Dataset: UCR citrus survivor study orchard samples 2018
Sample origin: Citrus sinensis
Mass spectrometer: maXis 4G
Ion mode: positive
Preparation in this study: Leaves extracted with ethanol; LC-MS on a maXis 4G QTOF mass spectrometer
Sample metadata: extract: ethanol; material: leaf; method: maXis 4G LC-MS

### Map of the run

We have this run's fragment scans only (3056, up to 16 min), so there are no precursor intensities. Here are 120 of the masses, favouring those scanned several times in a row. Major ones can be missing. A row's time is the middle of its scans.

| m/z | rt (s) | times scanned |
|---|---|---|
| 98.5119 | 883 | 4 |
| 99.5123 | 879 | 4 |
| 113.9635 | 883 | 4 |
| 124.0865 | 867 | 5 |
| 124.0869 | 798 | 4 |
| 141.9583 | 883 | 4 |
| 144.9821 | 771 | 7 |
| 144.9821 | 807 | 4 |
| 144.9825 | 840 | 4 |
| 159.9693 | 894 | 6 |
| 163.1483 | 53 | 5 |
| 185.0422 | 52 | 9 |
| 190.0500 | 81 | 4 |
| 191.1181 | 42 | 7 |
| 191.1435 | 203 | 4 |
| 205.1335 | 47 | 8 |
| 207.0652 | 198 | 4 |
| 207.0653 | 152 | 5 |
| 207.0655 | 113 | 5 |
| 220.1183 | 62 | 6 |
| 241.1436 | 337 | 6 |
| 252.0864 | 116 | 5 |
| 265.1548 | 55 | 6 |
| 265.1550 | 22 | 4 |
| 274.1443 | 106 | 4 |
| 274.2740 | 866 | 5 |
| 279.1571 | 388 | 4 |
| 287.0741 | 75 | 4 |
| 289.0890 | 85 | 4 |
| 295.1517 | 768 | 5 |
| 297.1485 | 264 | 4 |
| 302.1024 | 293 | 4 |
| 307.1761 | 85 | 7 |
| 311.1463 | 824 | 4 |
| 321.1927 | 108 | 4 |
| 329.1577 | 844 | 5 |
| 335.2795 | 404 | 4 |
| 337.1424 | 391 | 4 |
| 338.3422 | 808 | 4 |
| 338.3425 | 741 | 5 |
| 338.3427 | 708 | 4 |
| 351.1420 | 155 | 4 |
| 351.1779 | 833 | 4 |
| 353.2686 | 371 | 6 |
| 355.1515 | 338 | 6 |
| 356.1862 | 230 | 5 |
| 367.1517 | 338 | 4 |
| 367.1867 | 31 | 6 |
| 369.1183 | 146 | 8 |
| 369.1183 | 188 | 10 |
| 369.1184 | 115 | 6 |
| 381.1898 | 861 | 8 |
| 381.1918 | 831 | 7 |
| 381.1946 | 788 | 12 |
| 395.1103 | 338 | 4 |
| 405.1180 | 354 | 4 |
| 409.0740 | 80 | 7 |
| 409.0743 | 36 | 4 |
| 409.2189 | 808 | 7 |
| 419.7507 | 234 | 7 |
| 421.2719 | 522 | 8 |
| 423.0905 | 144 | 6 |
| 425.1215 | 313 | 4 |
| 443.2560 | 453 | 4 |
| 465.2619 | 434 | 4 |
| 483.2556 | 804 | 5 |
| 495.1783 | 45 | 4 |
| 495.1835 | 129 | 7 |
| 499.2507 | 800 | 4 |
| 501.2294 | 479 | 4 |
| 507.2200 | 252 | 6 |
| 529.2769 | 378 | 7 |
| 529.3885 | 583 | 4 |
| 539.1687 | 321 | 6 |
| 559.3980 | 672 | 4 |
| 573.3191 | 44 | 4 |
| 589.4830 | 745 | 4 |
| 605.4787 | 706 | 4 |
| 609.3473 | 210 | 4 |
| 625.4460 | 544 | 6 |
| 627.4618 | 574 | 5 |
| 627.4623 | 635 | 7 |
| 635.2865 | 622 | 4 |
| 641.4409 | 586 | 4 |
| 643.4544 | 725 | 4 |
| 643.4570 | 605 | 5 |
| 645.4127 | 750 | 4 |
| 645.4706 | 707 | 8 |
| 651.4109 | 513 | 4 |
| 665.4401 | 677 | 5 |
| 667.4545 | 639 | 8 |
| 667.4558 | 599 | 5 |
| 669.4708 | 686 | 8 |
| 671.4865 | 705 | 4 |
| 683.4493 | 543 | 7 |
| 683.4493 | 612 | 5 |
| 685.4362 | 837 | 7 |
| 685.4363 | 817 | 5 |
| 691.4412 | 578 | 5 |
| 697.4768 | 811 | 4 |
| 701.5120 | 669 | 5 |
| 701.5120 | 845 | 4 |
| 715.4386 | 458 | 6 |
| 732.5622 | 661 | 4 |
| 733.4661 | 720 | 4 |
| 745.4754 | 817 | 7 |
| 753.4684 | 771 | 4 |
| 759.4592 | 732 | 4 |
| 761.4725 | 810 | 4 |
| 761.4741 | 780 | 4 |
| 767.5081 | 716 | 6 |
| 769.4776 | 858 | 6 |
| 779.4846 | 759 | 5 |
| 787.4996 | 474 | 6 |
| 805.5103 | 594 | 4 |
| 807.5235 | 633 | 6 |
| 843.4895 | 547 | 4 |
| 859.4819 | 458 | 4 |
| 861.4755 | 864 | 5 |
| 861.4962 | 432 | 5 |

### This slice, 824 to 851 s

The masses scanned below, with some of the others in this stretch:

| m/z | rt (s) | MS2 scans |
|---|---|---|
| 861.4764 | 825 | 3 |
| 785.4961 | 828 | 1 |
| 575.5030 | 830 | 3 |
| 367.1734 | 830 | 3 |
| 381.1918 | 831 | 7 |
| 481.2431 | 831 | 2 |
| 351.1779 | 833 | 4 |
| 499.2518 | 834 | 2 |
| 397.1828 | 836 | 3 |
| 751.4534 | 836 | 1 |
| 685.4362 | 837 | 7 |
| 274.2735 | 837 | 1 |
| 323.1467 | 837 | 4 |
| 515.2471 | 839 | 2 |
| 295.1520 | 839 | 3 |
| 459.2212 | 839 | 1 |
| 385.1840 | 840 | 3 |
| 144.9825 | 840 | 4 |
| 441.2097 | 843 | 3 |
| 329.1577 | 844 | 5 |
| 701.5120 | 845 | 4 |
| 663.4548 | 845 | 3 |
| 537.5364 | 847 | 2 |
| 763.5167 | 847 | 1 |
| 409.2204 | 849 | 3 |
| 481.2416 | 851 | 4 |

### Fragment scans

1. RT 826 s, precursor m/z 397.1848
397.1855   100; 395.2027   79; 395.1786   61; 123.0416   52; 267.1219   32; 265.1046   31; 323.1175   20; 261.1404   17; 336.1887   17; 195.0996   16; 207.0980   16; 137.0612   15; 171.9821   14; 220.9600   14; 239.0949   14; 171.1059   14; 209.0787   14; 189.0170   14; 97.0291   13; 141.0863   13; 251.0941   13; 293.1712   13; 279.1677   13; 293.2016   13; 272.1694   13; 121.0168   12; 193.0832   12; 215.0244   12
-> Best ion formula, uncertain: C18H30NaO8+. This scan alone may not settle the call.

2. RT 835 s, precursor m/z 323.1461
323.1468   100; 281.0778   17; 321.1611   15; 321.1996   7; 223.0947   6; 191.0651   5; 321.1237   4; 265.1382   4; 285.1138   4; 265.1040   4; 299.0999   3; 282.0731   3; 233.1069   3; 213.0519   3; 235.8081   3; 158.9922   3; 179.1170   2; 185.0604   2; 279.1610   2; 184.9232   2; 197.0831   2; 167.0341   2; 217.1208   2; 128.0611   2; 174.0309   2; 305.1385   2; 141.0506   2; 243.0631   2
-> Best ion formula, uncertain: C15H24NaO6+. The call may need more than this one scan.

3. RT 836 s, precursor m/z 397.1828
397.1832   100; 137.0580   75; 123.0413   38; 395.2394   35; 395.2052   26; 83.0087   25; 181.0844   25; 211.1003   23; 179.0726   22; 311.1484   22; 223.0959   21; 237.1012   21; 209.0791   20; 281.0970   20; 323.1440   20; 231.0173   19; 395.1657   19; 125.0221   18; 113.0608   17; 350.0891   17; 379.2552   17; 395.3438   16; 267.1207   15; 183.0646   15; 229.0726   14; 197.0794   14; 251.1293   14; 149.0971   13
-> Best ion formula, uncertain: C18H30NaO8+. This scan alone may not settle the call.

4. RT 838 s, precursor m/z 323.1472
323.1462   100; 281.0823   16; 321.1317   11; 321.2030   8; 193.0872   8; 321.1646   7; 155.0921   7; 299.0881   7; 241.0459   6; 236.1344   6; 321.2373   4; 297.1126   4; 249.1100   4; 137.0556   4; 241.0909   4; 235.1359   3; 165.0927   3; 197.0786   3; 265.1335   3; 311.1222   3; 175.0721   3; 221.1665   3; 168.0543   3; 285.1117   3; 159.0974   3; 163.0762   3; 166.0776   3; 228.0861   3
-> By mass alone: 155.0921 C6H11N4O+. No formula scored well. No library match.

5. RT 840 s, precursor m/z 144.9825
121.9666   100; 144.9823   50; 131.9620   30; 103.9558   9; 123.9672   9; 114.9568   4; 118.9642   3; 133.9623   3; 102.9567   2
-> Likely inorganic or metal-containing ion.

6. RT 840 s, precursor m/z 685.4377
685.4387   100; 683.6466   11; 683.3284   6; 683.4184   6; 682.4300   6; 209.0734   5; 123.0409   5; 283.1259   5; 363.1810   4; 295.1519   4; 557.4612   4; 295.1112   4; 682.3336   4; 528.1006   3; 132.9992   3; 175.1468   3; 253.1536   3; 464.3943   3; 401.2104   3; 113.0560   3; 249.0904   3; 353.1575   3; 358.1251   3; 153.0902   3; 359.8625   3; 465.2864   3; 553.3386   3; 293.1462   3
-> Best ion formula, uncertain: C42H63NaO4P+. This ion alone may not settle the call.

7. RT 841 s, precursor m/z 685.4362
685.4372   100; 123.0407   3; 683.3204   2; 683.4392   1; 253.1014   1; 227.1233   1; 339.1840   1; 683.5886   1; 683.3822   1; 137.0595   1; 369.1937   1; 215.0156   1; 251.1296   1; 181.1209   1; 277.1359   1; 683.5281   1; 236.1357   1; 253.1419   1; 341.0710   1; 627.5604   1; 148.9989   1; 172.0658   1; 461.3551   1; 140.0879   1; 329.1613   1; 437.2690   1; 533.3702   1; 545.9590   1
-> Best ion formula, uncertain: C42H63NaO4P+. This ion alone may not settle the call.

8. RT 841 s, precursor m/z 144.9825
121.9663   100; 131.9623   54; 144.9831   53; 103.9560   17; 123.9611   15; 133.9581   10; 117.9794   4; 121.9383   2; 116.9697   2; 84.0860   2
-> Likely inorganic or metal-containing ion.

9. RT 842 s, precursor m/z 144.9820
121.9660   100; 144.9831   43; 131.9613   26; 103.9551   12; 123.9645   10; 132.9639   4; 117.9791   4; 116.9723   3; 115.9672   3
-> Likely inorganic or metal-containing ion.

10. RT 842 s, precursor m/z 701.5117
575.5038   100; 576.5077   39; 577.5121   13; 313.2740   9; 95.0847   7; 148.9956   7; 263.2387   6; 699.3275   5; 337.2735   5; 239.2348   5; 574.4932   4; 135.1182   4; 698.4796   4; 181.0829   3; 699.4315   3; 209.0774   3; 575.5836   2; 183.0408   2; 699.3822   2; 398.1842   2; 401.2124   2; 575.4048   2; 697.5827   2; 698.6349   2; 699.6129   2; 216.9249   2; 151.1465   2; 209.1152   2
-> Tentatively CCCCCCC=CCC=CCCCCCCCC(=O)OC(COC(=O)CCCCCCCCCCCCCC)COP(=O)(O)OCC or a related isomer (C39H73O8P, [M+H]+). Likely class: Glycerophospholipids.
Peak assignments: 95.0847 = C7H11+; 313.2740 = C19H37O3+; 337.2735 = C21H37O3+; 575.5038 = C37H67O4+ (loss of C2H7O4P)

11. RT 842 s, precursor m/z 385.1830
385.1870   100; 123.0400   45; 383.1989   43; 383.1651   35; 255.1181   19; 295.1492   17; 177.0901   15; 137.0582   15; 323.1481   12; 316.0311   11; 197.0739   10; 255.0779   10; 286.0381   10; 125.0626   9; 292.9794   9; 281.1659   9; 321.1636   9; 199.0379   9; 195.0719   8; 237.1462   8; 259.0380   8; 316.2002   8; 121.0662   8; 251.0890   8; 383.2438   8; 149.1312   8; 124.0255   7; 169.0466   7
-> No formula scored well. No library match.

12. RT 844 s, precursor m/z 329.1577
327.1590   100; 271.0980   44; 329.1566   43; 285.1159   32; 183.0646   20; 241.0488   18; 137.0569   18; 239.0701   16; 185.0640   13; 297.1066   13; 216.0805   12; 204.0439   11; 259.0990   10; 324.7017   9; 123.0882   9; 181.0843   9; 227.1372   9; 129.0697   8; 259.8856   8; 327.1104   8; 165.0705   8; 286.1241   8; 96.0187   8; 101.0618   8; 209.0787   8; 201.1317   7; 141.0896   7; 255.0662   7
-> By mass alone: 129.0697 C10H9+, 96.0187 C3H2N3O+. No formula scored well. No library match.

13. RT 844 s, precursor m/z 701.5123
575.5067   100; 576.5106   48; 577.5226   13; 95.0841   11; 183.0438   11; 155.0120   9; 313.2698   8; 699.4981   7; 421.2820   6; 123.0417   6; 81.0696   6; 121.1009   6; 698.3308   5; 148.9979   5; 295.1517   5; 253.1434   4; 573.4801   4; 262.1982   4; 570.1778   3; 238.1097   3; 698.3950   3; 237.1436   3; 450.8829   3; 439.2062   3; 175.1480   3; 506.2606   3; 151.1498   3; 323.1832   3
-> Composition C39H74O8P+; not identified further.

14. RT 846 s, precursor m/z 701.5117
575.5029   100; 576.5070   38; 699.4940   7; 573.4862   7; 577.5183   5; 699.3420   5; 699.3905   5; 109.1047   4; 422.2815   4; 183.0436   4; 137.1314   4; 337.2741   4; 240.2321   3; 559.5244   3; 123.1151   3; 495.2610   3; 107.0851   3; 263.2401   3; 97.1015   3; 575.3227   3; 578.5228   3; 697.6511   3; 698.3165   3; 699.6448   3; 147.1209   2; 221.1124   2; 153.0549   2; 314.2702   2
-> Likely 1-palmitoyl-2-linoleoyl-glycero-3-phosphoethanol, CCCCCC=CCC=CCCCCCCCC(=O)OC(COC(=O)CCCCCCCCCCCCCCC)COP(=O)(O)OCC or a close isomer (C39H73O8P, [M+H]+). Likely class: Glycerophospholipids.
Peak assignments: 183.0436 = C12H7O2+; 573.4862 = C37H65O4+; 575.5029 = C37H67O4+ (loss of C2H7O4P); 577.5183 = C37H69O4+ (loss of C2H5O4P)
Chance of each structure for C39H73O8P [M+H]+: 0.15 CCCCCCCC=CCCCCCCCC(=O)OCC(COP(=O)(O)OCC)OC(=O)CCCCCCCC=CCCCCCCC; 0.15 1-palmitoyl-2-linoleoyl-glycero-3-phosphoethanol, CCCCCC=CCC=CCCCCCCCC(=O)OC(COC(=O)CCCCCCCCCCCCCCC)COP(=O)(O)OCC; 0.04 CCCCCCC=CCC=CCCCCCCCC(=O)OC(COC(=O)CCCCCCCCCCCCCC)COP(=O)(O)OCC; 0.04 CCCC=CCCCCCCCC(=O)OCC(COP(=O)(O)OCC)OC(=O)CCCCCCCCCC=CCCCCCCCCC; 0.04 CCCCCC=CCC=CCCCCCCCC(=O)OC(COC(=O)C(C)CCCCCCCCCCCCC)COP(=O)(O)OCC; 0.58 other

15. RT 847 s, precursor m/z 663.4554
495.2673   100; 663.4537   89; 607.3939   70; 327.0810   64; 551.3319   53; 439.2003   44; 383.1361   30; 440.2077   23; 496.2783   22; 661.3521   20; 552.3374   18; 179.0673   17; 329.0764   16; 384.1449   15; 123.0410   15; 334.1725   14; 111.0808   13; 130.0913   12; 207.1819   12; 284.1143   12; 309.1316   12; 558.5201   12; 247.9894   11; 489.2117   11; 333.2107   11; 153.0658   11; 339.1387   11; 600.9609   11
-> [M+H]+ of C42H63O4P; best candidate, uncertain: Tris(2,4-di-tert-butylphenyl)phosphate, CC(C)(C)c1ccc(OP(=O)(Oc2ccc(C(C)(C)C)cc2C(C)(C)C)Oc2ccc(C(C)(C)C)cc2C(C)(C)C)c(C(C)(C)C)c1.

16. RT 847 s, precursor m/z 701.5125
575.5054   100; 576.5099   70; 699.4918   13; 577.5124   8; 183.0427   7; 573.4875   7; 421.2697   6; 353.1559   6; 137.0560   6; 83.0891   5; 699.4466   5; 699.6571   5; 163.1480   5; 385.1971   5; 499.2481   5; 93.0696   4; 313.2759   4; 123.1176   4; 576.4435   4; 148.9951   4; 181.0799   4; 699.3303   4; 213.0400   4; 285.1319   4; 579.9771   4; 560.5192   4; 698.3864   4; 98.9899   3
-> Likely 1-palmitoyl-2-linoleoyl-glycero-3-phosphoethanol, CCCCCC=CCC=CCCCCCCCC(=O)OC(COC(=O)CCCCCCCCCCCCCCC)COP(=O)(O)OCC or a close isomer (C39H73O8P, [M+H]+). Likely class: Glycerophospholipids.
Peak assignments: 93.0696 = C7H9+; 123.1176 = C9H15+; 163.1480 = C12H19+; 421.2697 = C21H42O6P+; 573.4875 = C37H65O4+; 575.5054 = C37H67O4+ (loss of C2H7O4P); 576.5099 = C37H68O4+•
Chance of each structure for C39H73O8P [M+H]+: 0.22 1-palmitoyl-2-linoleoyl-glycero-3-phosphoethanol, CCCCCC=CCC=CCCCCCCCC(=O)OC(COC(=O)CCCCCCCCCCCCCCC)COP(=O)(O)OCC; 0.10 CCCCCCCC=CCCCCCCCC(=O)OCC(COP(=O)(O)OCC)OC(=O)CCCCCCCC=CCCCCCCC; 0.06 CCCCCC=CCC=CCCCCCCCC(=O)OCC(COP(=O)(O)OCC)OC(=O)CCCCCCCCCCCCCCC; 0.03 CCCCCC=CCCCCCCCC(=O)OCC(COP(=O)(O)OCC)OC(=O)CCCCCCCC=CCCCCCCCCC; 0.03 CCCCCCC=CCC=CCCCCCCCCCC(=O)OC(COC(=O)CCCCCCCCCCCC)COP(=O)(O)OCC; 0.56 other

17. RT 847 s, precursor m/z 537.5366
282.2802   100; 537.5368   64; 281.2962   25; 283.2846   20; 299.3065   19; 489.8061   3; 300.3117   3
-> Tentatively N-[2-(hexadecanoylamino)ethyl]hexadecanamide, CCCCCCCCCCCCCCCC(=O)NCCNC(=O)CCCCCCCCCCCCCCC or a related isomer (C34H68N2O2, [M+H]+). Likely class: Fatty Acyls.
Peak assignments: 281.2962 = C18H37N2+; 282.2802 = C18H36NO+; 299.3065 = C18H39N2O+; 537.5368 = C34H69N2O2+ (precursor)

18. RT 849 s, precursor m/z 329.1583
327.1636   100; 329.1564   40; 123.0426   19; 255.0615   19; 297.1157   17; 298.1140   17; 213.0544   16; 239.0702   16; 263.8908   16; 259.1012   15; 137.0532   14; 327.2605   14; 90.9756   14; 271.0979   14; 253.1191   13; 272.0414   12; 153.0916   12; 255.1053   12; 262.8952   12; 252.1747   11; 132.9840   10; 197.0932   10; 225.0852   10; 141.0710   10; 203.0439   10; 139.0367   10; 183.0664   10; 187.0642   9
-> By mass alone: 153.0916 C9H13O2+. No formula scored well. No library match.

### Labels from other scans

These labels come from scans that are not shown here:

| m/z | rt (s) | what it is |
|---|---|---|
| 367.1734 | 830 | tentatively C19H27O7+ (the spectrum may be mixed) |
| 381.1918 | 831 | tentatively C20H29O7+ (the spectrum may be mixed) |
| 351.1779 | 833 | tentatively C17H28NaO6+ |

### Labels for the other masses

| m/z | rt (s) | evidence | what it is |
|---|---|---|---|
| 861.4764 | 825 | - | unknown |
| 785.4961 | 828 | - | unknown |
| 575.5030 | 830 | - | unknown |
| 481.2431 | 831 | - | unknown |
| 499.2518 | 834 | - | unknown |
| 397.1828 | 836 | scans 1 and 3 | tentatively C18H30NaO8+ |
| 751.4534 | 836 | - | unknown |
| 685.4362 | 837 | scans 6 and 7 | tentatively C42H63NaO4P+ |
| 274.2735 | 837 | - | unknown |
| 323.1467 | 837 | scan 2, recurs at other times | tentatively C15H24NaO6+ (perhaps background, or a peak's tail) |
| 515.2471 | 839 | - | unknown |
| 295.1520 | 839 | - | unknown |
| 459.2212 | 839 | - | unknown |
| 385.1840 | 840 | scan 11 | unknown |
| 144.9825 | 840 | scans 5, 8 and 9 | probably an inorganic or metal-containing ion |
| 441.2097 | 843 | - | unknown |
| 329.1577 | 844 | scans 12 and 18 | unknown |
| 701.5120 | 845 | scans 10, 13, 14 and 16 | likely 1-palmitoyl-2-linoleoyl-glycero-3-phosphoethanol or an isomer, C39H73O8P [M+H]+ |
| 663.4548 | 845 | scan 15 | tentatively Tris(2,4-di-tert-butylphenyl)phosphate, C42H63O4P [M+H]+, usually a lab contaminant |
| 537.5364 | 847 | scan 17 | tentatively N-[2-(hexadecanoylamino)ethyl]hexadecanamide or an isomer, C34H68N2O2 [M+H]+, usually a lab contaminant |
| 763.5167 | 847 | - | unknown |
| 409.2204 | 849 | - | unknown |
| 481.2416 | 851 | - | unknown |